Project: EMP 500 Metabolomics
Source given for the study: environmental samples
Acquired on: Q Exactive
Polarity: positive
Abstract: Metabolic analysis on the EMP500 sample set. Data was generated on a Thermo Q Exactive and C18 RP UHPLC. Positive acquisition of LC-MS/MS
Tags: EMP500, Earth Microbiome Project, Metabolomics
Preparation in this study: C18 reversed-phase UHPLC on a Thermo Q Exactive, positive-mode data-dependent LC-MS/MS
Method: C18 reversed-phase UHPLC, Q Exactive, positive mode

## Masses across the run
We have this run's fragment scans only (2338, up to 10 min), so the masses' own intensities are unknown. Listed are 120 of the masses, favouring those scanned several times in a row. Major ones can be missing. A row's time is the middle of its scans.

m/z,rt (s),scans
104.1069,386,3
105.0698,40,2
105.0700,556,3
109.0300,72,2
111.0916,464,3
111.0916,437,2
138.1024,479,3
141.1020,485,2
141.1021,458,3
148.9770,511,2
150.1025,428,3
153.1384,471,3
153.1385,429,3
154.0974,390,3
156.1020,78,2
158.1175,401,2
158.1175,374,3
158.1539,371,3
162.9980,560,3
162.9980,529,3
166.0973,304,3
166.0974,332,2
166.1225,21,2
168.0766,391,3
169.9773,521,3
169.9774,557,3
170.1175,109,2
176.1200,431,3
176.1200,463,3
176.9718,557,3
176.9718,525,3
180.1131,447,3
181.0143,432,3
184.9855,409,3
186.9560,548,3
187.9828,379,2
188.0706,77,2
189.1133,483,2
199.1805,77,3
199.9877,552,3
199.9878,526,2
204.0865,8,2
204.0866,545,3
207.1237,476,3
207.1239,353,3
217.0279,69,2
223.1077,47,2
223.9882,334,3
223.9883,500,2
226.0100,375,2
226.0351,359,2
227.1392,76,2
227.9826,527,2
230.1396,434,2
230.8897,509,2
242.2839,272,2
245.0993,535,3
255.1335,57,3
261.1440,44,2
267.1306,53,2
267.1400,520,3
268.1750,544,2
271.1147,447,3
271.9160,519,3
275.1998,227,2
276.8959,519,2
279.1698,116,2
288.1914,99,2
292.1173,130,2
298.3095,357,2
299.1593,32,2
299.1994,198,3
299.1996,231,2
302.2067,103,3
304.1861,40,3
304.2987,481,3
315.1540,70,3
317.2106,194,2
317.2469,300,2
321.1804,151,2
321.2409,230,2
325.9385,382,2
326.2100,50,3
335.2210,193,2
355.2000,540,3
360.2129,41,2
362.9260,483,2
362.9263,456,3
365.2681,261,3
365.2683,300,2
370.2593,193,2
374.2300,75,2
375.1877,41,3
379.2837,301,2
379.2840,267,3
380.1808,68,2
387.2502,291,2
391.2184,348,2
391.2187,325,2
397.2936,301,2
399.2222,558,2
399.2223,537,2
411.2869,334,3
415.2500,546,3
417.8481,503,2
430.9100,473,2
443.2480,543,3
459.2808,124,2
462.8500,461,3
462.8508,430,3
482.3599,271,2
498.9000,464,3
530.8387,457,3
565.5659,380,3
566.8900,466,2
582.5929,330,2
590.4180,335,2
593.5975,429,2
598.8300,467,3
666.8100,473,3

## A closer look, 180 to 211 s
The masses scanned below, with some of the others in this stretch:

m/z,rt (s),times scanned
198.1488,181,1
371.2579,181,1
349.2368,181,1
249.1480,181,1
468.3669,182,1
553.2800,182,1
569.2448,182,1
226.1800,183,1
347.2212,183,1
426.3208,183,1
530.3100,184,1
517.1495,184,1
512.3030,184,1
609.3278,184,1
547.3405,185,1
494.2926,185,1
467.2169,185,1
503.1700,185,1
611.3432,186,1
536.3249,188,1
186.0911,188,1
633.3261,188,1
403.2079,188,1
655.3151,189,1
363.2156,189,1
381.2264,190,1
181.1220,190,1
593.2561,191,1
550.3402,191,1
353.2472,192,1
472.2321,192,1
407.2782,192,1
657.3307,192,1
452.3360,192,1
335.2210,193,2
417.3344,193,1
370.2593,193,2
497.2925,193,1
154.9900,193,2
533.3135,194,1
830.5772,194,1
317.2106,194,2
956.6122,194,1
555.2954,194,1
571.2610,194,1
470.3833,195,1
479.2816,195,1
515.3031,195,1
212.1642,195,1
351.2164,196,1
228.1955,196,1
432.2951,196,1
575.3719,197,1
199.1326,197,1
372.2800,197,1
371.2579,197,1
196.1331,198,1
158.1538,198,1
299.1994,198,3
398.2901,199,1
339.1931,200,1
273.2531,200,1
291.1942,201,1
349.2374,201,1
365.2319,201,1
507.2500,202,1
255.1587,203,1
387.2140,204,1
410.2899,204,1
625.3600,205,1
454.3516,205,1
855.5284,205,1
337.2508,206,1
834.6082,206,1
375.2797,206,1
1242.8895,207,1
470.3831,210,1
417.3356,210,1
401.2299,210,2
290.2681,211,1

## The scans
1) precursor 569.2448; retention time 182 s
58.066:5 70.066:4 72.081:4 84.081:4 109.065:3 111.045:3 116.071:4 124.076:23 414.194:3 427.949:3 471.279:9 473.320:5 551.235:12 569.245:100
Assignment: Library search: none. No confident formula. Precursor loses H2O to 551.235. Small ions: 124.076 C7H10NO+, 116.071 C5H10NO2+, 84.081 C5H10N+, 72.081 C4H10N+, 70.066 C4H8N+, 58.066 C3H8N+.

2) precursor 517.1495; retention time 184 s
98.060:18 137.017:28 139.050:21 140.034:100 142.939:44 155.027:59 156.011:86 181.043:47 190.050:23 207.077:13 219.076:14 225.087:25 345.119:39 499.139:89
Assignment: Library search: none. Ranked ion formulas (unconfirmed): C21H29N2O11S+, score 0.24; C22H25N6O7S+, score 0.19. Precursor loses H2O to 499.139. Small ions: 140.034 C6H6NO3+, 139.050 C6H7N2O2+, 98.060 C5H8NO+.

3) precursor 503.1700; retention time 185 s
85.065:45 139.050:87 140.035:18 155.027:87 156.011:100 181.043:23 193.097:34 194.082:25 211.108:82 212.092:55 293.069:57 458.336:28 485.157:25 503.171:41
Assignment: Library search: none. No confident formula. Small ions: 140.035 C6H6NO3+, 139.050 C6H7N2O2+, 85.065 C5H9O+.

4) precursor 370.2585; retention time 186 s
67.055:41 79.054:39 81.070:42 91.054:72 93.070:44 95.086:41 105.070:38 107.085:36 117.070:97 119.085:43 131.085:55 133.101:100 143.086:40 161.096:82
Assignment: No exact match. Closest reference: 7-hydroxy-1,4a-dimethyl-9-oxo-7-propan-2-yl-2,3,4,4b,5,6,10,10a-octahydrophenanthrene-1-carboxylic acid, CC(C)C1(O)C=C2C(=O)CC3C(C)(C(=O)O)CCCC3(C)C2CC1 ([M+NH4]+ 352.2482), shifted by +18.0106 (+H2O). Ion formula C20H36NO5+. The scaffold is a hypothesis.
Fragment ions:
67.055 C5H7+
79.054 C6H7+
81.070 C6H9+
91.054 C7H7+
93.070 C7H9+
95.086 C7H11+
105.070 C8H9+
107.085 C8H11+
117.070 C9H9+
119.085 C9H11+
131.085 C10H11+
133.101 C10H13+
143.086 C11H11+
161.096 C11H13O+

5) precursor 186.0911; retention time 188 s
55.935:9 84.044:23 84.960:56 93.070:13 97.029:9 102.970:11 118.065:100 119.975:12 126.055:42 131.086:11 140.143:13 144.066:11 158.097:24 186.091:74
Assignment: Likely formula C12H11NO ([M+H]+, ion C12H12NO+).
Fragment ions:
84.044 C4H6NO+
93.070 C7H9+
118.065 C8H8N+
131.086 C10H11+
158.097 C11H12N+
186.091 precursor

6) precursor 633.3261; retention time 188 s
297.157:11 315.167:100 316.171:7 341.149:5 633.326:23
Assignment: Likely formula C33H46N4O7 ([M+Na]+, ion C33H46N4NaO7+). This ion alone may not settle the call.

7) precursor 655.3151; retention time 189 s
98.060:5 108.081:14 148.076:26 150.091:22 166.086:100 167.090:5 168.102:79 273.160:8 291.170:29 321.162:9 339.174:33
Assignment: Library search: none. No confident formula. Small ions: 150.091 C9H12NO+, 108.081 C7H10N+, 98.060 C5H8NO+.

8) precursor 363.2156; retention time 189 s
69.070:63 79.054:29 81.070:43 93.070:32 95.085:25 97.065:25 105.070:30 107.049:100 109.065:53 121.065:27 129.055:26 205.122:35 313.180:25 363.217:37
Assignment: Ion formula C21H31O5+; adduct and structure open.
Fragment ions:
69.070 C5H9+
79.054 C6H7+
81.070 C6H9+
93.070 C7H9+
95.085 C7H11+
97.065 C6H9O+
105.070 C8H9+
107.049 C7H7O+
109.065 C7H9O+
121.065 C8H9O+
129.055 C6H9O3+
205.122 C13H17O2+
313.180 C20H25O3+
363.217 precursor

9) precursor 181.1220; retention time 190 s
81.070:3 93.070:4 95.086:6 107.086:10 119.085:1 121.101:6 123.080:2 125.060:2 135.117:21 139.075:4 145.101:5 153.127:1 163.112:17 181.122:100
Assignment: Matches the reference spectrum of Dihydroactinidiolide. Formula C11H16O2, ion [M+H]+, structure CC1(C)CCCC2(C)OC(=O)C=C12. Regioisomers cannot be ruled out by MS2. Belongs to Benzofurans.
Fragment ions:
81.070 C6H9+
93.070 C7H9+
95.086 C7H11+
107.086 C8H11+
119.085 C9H11+
121.101 C9H13+
123.080 C8H11O+
125.060 C7H9O2+
135.117 C10H15+
139.075 C8H11O2+
145.101 C11H13+
153.127 C10H17O+
163.112 C11H15O+
181.122 precursor

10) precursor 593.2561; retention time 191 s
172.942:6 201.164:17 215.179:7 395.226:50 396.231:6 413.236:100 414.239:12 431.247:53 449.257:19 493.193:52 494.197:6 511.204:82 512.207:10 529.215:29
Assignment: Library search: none. No confident formula.

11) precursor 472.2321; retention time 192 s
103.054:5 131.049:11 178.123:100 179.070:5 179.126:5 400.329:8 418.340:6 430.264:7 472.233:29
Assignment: Best ion formula, uncertain: C26H34NO7+. This ion alone may not settle the call.
Fragment ions:
103.054 C8H7+
131.049 C9H7O+
178.123 C11H16NO+
179.070 C10H11O3+
472.233 precursor

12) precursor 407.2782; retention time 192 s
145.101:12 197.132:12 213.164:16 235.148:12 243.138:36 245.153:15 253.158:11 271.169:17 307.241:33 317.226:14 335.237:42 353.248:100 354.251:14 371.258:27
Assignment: [M+H]+ of 3-alpha-7-beta-12-keto (C24H38O5); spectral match. CC(CCC(=O)O)C1CCC2C3C(O)CC4CC(O)CCC4(C)C3CC(=O)C12C. Compound class: Steroids and steroid derivatives.
Fragment ions:
145.101 C11H13+
197.132 C15H17+
213.164 C16H21+
245.153 C16H21O2+
307.241 C23H31+
317.226 C24H29+
335.237 C24H31O+
353.248 C24H33O2+
371.258 C24H35O3+

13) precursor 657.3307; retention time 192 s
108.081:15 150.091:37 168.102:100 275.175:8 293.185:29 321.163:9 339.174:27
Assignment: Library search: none. No confident formula. Small ions: 150.091 C9H12NO+, 108.081 C7H10N+.

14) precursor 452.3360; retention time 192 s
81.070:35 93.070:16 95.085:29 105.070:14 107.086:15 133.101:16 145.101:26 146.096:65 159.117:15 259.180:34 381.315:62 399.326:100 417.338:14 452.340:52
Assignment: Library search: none. No confident formula. Small ions: 159.117 C12H15+, 146.096 C10H12N+, 145.101 C11H13+, 133.101 C10H13+, 107.086 C8H11+, 105.070 C8H9+, 95.085 C7H11+, 93.070 C7H9+, 81.070 C6H9+.

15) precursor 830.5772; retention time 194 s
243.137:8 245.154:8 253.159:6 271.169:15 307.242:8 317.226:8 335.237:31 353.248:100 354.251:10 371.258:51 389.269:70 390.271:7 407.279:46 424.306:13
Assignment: Elutes with scan 12, and the two masses fit one molecule, C24H38O5, as [M+H]+ there and [2M+NH4]+ here. From this scan alone: Likely 3-Dehydrocholic acid, CC(CCC(=O)O)C1CCC2C3C(O)CC4CC(=O)CCC4(C)C3CC(O)C12C or a close isomer (C24H38O5, [2M+NH4]+). Likely class: Steroids and steroid derivatives. This ion alone may not settle the call.
Fragment ions:
243.137 C16H19O2+
245.154 C16H21O2+
253.159 C18H21O+
271.169 C18H23O2+
307.242 C23H31+
317.226 C24H29+
335.237 C24H31O+
353.248 C24H33O2+
371.258 C24H35O3+
389.269 C24H37O4+
407.279 C24H39O5+
424.306 C24H42NO5+

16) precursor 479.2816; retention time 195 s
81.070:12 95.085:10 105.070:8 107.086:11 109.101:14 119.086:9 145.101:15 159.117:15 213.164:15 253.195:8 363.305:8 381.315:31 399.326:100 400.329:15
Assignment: Likely formula C27H46O7S ([M+H-2H2O]+, ion C27H43O5S+). Likely class: Steroids and steroid derivatives.
Fragment ions:
81.070 C6H9+
95.085 C7H11+
105.070 C8H9+
107.086 C8H11+
109.101 C8H13+
119.086 C9H11+
145.101 C11H13+
159.117 C12H15+
213.164 C16H21+
253.195 C19H25+
381.315 C27H41O+
399.326 C27H43O2+

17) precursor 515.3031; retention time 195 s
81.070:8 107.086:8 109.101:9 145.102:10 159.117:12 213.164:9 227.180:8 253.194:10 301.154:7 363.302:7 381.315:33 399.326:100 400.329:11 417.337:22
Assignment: Appears at about the same time as scan 16, and the two masses fit one molecule, C27H46O7S, as [M+H-2H2O]+ there and [M+H]+ here. The ion is then C27H47O7S+.

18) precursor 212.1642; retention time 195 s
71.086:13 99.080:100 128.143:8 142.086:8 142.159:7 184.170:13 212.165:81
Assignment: Best ion formula, uncertain: C12H22NO2+.
Fragment ions:
71.086 C5H11+
99.080 C6H11O+
128.143 C8H18N+
142.086 C7H12NO2+
142.159 C9H20N+
184.170 C11H22NO+
212.165 precursor

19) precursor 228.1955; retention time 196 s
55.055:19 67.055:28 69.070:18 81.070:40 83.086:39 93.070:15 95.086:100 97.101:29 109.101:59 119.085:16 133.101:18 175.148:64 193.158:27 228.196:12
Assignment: Ion formula C13H26NO2+; adduct and structure open. Likely class: Fatty Acyls.
Fragment ions:
55.055 C4H7+
67.055 C5H7+
69.070 C5H9+
81.070 C6H9+
83.086 C6H11+
93.070 C7H9+
95.086 C7H11+
97.101 C7H13+
109.101 C8H13+
119.085 C9H11+
133.101 C10H13+
175.148 C13H19+
193.158 C13H21O+
228.196 precursor

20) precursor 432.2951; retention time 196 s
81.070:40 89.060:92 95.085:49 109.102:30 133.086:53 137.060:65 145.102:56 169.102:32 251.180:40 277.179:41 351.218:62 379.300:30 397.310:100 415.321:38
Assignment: Best ion formula, uncertain: C22H42NO7+. This ion alone may not settle the call.
Fragment ions:
81.070 C6H9+
89.060 C4H9O2+
95.085 C7H11+
109.102 C8H13+
133.086 C6H13O3+
137.060 C8H9O2+
145.102 C11H13+
169.102 C13H13+
351.218 C20H31O5+

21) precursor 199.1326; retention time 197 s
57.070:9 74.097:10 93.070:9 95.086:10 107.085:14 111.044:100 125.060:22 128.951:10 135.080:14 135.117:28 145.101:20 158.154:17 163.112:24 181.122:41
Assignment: Ion formula C11H19O3+; adduct and structure open.
Fragment ions:
57.070 C4H9+
93.070 C7H9+
95.086 C7H11+
107.085 C8H11+
111.044 C6H7O2+
125.060 C7H9O2+
135.080 C9H11O+
135.117 C10H15+
145.101 C11H13+
163.112 C11H15O+
181.122 C11H17O2+

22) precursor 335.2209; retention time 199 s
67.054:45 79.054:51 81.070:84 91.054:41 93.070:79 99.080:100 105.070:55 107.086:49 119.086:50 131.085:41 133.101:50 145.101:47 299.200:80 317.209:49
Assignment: Ion formula C20H31O4+; adduct and structure open.
Fragment ions:
67.054 C5H7+
79.054 C6H7+
81.070 C6H9+
91.054 C7H7+
93.070 C7H9+
99.080 C6H11O+
105.070 C8H9+
107.086 C8H11+
119.086 C9H11+
131.085 C10H11+
133.101 C10H13+
145.101 C11H13+
299.200 C20H27O2+

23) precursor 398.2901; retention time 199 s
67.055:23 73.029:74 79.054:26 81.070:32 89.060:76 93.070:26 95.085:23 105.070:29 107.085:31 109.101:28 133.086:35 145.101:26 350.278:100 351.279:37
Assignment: Likely formula C22H36O5 ([M+NH4]+, ion C22H40NO5+).
Chance of each structure for C22H36O5 [M+NH4]+:
Limaprost, CCCCC(C)CC(O)C=CC1C(O)CC(=O)C1CCCCC=CC(=O)O: 0.18
16,16-dimethyl Prostaglandin E2, CCCCC(C)(C)C(O)C=CC1C(O)CC(=O)C1CC=CCCCC(=O)O: 0.04
none of these: 0.78
Fragment ions:
67.055 C5H7+
73.029 C3H5O2+
79.054 C6H7+
81.070 C6H9+
93.070 C7H9+
95.085 C7H11+
105.070 C8H9+
107.085 C8H11+
109.101 C8H13+
145.101 C11H13+

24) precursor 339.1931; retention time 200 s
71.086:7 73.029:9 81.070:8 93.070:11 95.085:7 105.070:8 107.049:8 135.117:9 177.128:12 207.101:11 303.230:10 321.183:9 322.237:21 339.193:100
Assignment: Best ion formula, uncertain: C20H28NaO3+.
Chance of each structure for C20H28O3 [M+Na]+:
hydroxyretinoate, CC(C=CC1=C(C)C(O)CCC1(C)C)=CC=CC(C)=CC(=O)O: 0.08
5,6-epoxyretinoate, CC(C=CC12OC1(C)CCCC2(C)C)=CC=CC(C)=CC(=O)O: 0.03
none of these: 0.89
Fragment ions:
71.086 C5H11+
73.029 C3H5O2+
81.070 C6H9+
93.070 C7H9+
95.085 C7H11+
105.070 C8H9+
107.049 C7H7O+
135.117 C10H15+
177.128 C12H17O+
207.101 C12H15O3+
321.183 C20H26NaO2+
339.193 precursor

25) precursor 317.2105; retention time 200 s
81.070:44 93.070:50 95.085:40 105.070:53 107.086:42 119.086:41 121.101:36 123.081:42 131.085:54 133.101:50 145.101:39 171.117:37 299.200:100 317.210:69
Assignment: Ion formula C20H29O3+; adduct and structure open.
Fragment ions:
81.070 C6H9+
93.070 C7H9+
95.085 C7H11+
105.070 C8H9+
107.086 C8H11+
119.086 C9H11+
121.101 C9H13+
123.081 C8H11O+
131.085 C10H11+
133.101 C10H13+
145.101 C11H13+
171.117 C13H15+
299.200 C20H27O2+
317.210 precursor

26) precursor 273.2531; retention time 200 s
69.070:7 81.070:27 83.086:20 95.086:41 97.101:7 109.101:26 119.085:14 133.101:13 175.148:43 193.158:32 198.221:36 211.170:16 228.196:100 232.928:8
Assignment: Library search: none. Ranked ion formulas (unconfirmed): C15H33N2O2+, score 0.25. Precursor loses C2H7N to 228.196, C2H5NO2 to 198.221. Small ions: 97.101 C7H13+, 83.086 C6H11+, 69.070 C5H9+.

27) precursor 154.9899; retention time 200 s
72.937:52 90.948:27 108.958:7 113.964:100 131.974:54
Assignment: Likely inorganic or metal-containing ion.

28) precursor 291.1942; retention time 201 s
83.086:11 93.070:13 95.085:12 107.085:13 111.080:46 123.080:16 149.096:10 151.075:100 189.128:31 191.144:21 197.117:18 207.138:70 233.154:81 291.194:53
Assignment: Ion formula C18H27O3+; adduct and structure open.
Fragment ions:
83.086 C6H11+
93.070 C7H9+
95.085 C7H11+
107.085 C8H11+
111.080 C7H11O+
123.080 C8H11O+
149.096 C10H13O+
151.075 C9H11O2+
189.128 C13H17O+
191.144 C13H19O+
197.117 C11H17O3+
207.138 C13H19O2+
233.154 C15H21O2+
291.194 precursor

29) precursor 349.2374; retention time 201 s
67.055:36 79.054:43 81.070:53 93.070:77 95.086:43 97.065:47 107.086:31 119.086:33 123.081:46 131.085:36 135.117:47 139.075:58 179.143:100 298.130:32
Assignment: Ion formula C21H33O4+; adduct and structure open.
Fragment ions:
67.055 C5H7+
79.054 C6H7+
81.070 C6H9+
93.070 C7H9+
95.086 C7H11+
97.065 C6H9O+
107.086 C8H11+
119.086 C9H11+
123.081 C8H11O+
131.085 C10H11+
135.117 C10H15+
139.075 C8H11O2+
179.143 C12H19O+

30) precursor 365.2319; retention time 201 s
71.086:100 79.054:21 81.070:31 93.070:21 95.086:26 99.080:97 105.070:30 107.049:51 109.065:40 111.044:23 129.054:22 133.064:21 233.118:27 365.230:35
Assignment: Ion formula C21H33O5+; adduct and structure open.
Fragment ions:
71.086 C5H11+
79.054 C6H7+
81.070 C6H9+
93.070 C7H9+
95.086 C7H11+
99.080 C6H11O+
105.070 C8H9+
107.049 C7H7O+
109.065 C7H9O+
111.044 C6H7O2+
129.054 C6H9O3+
133.064 C9H9O+
233.118 C14H17O3+
365.230 precursor

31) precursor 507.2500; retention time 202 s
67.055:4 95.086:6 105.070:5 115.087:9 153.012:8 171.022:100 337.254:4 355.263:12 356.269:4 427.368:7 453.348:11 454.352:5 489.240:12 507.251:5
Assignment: Best ion formula, uncertain: C28H40ClO6+.
Fragment ions:
67.055 C5H7+
95.086 C7H11+
105.070 C8H9+
337.254 C24H33O+
355.263 C24H35O2+
489.240 C28H38ClO5+
507.251 precursor

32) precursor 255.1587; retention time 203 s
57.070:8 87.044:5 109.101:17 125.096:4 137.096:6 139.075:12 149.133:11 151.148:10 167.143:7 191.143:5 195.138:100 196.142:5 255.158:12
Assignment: Ion formula C14H23O4+; adduct and structure open.
Fragment ions:
57.070 C4H9+
87.044 C4H7O2+
109.101 C8H13+
125.096 C8H13O+
137.096 C9H13O+
139.075 C8H11O2+
149.133 C11H17+
151.148 C11H19+
167.143 C11H19O+
191.143 C13H19O+
195.138 C12H19O2+
255.158 precursor

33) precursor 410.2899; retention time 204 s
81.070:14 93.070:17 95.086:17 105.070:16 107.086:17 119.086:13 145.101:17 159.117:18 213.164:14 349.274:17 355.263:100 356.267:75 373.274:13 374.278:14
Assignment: Likely formula C23H39NO5 ([M+H]+, ion C23H40NO5+). A better scan would help confirm this.
Fragment ions:
81.070 C6H9+
93.070 C7H9+
95.086 C7H11+
105.070 C8H9+
107.086 C8H11+
119.086 C9H11+
145.101 C11H13+
159.117 C12H15+
213.164 C16H21+
349.274 C22H37O3+

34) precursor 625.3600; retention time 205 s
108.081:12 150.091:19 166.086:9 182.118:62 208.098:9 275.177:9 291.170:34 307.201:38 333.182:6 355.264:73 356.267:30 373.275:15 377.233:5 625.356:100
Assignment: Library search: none. No confident formula. Small ions: 150.091 C9H12NO+, 108.081 C7H10N+.

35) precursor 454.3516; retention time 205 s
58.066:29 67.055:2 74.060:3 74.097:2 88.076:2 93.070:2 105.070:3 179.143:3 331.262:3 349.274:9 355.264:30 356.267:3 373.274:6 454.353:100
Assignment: Best ion formula, uncertain: C26H48NO5+. A better scan would help confirm this.
Fragment ions:
58.066 C3H8N+
67.055 C5H7+
74.060 C3H8NO+
74.097 C4H12N+
88.076 C4H10NO+
93.070 C7H9+
105.070 C8H9+
179.143 C12H19O+
349.274 C22H37O3+
355.264 C24H35O2+
373.274 C24H37O3+
454.353 precursor

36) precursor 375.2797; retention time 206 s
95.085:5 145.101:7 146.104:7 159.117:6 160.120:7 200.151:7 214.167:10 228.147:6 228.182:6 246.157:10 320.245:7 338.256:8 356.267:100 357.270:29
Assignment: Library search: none. No confident formula. Small ions: 159.117 C12H15+, 145.101 C11H13+, 95.085 C7H11+.

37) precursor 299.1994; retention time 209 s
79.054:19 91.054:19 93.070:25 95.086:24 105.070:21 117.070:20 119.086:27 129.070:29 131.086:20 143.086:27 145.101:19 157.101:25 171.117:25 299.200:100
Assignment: Ion formula C20H27O2+; adduct and structure open.
Fragment ions:
79.054 C6H7+
91.054 C7H7+
93.070 C7H9+
95.086 C7H11+
105.070 C8H9+
117.070 C9H9+
119.086 C9H11+
129.070 C10H9+
131.086 C10H11+
143.086 C11H11+
145.101 C11H13+
157.101 C12H13+
171.117 C13H15+
299.200 precursor

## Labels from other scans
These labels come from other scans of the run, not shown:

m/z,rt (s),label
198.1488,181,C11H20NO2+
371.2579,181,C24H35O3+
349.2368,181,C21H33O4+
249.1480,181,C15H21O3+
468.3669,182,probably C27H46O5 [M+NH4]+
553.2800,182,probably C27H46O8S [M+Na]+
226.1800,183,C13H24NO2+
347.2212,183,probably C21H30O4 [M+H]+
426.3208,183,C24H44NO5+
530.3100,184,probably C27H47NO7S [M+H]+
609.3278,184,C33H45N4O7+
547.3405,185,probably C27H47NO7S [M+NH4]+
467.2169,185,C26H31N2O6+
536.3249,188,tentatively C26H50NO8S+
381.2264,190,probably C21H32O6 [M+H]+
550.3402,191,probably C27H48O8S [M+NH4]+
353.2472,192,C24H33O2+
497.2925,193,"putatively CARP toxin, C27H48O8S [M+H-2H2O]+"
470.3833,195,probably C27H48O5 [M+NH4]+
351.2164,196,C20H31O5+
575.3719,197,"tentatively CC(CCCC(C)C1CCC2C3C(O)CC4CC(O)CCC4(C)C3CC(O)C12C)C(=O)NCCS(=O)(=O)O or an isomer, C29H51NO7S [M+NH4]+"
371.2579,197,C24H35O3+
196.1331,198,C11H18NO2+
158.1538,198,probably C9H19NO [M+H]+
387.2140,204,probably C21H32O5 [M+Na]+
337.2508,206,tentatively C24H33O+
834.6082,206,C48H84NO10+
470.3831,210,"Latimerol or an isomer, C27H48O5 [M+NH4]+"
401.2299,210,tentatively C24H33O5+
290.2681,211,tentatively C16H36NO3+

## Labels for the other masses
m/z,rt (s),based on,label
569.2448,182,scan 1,unknown
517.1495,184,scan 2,unknown
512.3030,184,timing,probably [M+H-H2O]+ of the molecule that gives 547.3405 (C27H47NO7S)
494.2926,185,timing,probably [M+H-2H2O]+ of the molecule that gives 547.3405 (C27H47NO7S)
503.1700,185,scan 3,unknown
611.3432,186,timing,probably [M+H]+ of the molecule that gives 633.3261 (C33H46N4O7)
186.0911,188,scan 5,probably C12H11NO [M+H]+
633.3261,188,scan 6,probably C33H46N4O7 [M+Na]+
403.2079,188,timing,probably [M+Na]+ of the molecule that gives 381.2264 (C21H32O6)
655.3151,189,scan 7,unknown
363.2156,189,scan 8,C21H31O5+
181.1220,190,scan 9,"putatively Dihydroactinidiolide, C11H16O2 [M+H]+"
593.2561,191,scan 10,unknown
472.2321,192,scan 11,tentatively C26H34NO7+
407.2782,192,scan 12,"putatively 3-alpha-7-beta-12-keto, C24H38O5 [M+H]+"
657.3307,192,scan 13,unknown
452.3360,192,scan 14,unknown
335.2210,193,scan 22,C20H31O4+
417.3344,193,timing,probably [M+H-2H2O]+ of the molecule that gives 470.3833 (C27H48O5)
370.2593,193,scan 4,C20H36NO5+
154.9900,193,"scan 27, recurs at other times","probably an inorganic or metal-containing ion (perhaps background, or a peak's tail)"
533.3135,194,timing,probably [M+H]+ of the molecule that gives 550.3402 (C27H48O8S)
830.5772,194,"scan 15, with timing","likely 3-Dehydrocholic acid or an isomer, C24H38O5 [2M+NH4]+, though it may just be [2M+NH4]+ of the molecule that gives 407.2782 (putatively 3-alpha-7-beta-12-keto)"
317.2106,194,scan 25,C20H29O3+
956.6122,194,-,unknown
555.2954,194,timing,probably [M+Na]+ of the molecule that gives 550.3402 (C27H48O8S)
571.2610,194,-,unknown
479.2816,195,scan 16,probably C27H46O7S [M+H-2H2O]+
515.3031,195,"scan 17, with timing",probably [M+H-H2O]+ of the molecule that gives 550.3402 (C27H48O8S)
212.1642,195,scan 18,tentatively C12H22NO2+
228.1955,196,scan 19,C13H26NO2+
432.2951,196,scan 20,tentatively C22H42NO7+
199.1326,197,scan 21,C11H19O3+
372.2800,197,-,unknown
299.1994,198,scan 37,C20H27O2+
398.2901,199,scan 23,probably C22H36O5 [M+NH4]+
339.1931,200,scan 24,tentatively C20H28NaO3+
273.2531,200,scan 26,unknown
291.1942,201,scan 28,C18H27O3+
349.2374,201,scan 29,C21H33O4+
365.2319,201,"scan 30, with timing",probably [M+H]+ of the molecule that gives 387.2140 (C21H32O5)
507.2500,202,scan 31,tentatively C28H40ClO6+
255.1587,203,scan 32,C14H23O4+
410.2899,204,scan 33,probably C23H39NO5 [M+H]+
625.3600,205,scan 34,unknown
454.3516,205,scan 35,tentatively C26H48NO5+
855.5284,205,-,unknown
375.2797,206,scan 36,unknown
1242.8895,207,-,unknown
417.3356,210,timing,probably [M+H-2H2O]+ of the molecule that gives 470.3831 (Latimerol or an isomer)

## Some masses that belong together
- At 185 s, 3 masses probably come from one molecule, C27H47NO7S: 547.3405 [M+NH4]+, 512.3030 [M+H-H2O]+ and 494.2926 [M+H-2H2O]+.
- At 188 s, 2 masses probably come from one molecule, C33H46N4O7: 633.3261 [M+Na]+ and 611.3432 [M+H]+.
- At 190 s, 2 masses probably come from one molecule, C21H32O6: 381.2264 [M+H]+ and 403.2079 [M+Na]+.
- At 191 s, 4 masses probably come from one molecule, C27H48O8S: 550.3402 [M+NH4]+, 533.3135 [M+H]+, 555.2954 [M+Na]+ and 515.3031 [M+H-H2O]+.
- At 195 s, 2 masses probably come from one molecule, C27H48O5: 470.3833 [M+NH4]+ and 417.3344 [M+H-2H2O]+.
- At 204 s, 2 masses probably come from one molecule, C21H32O5: 387.2140 [M+Na]+ and 365.2319 [M+H]+.
- At 210 s, 2 masses probably come from one molecule, Latimerol or an isomer (C27H48O5): 470.3831 [M+NH4]+ and 417.3356 [M+H-2H2O]+.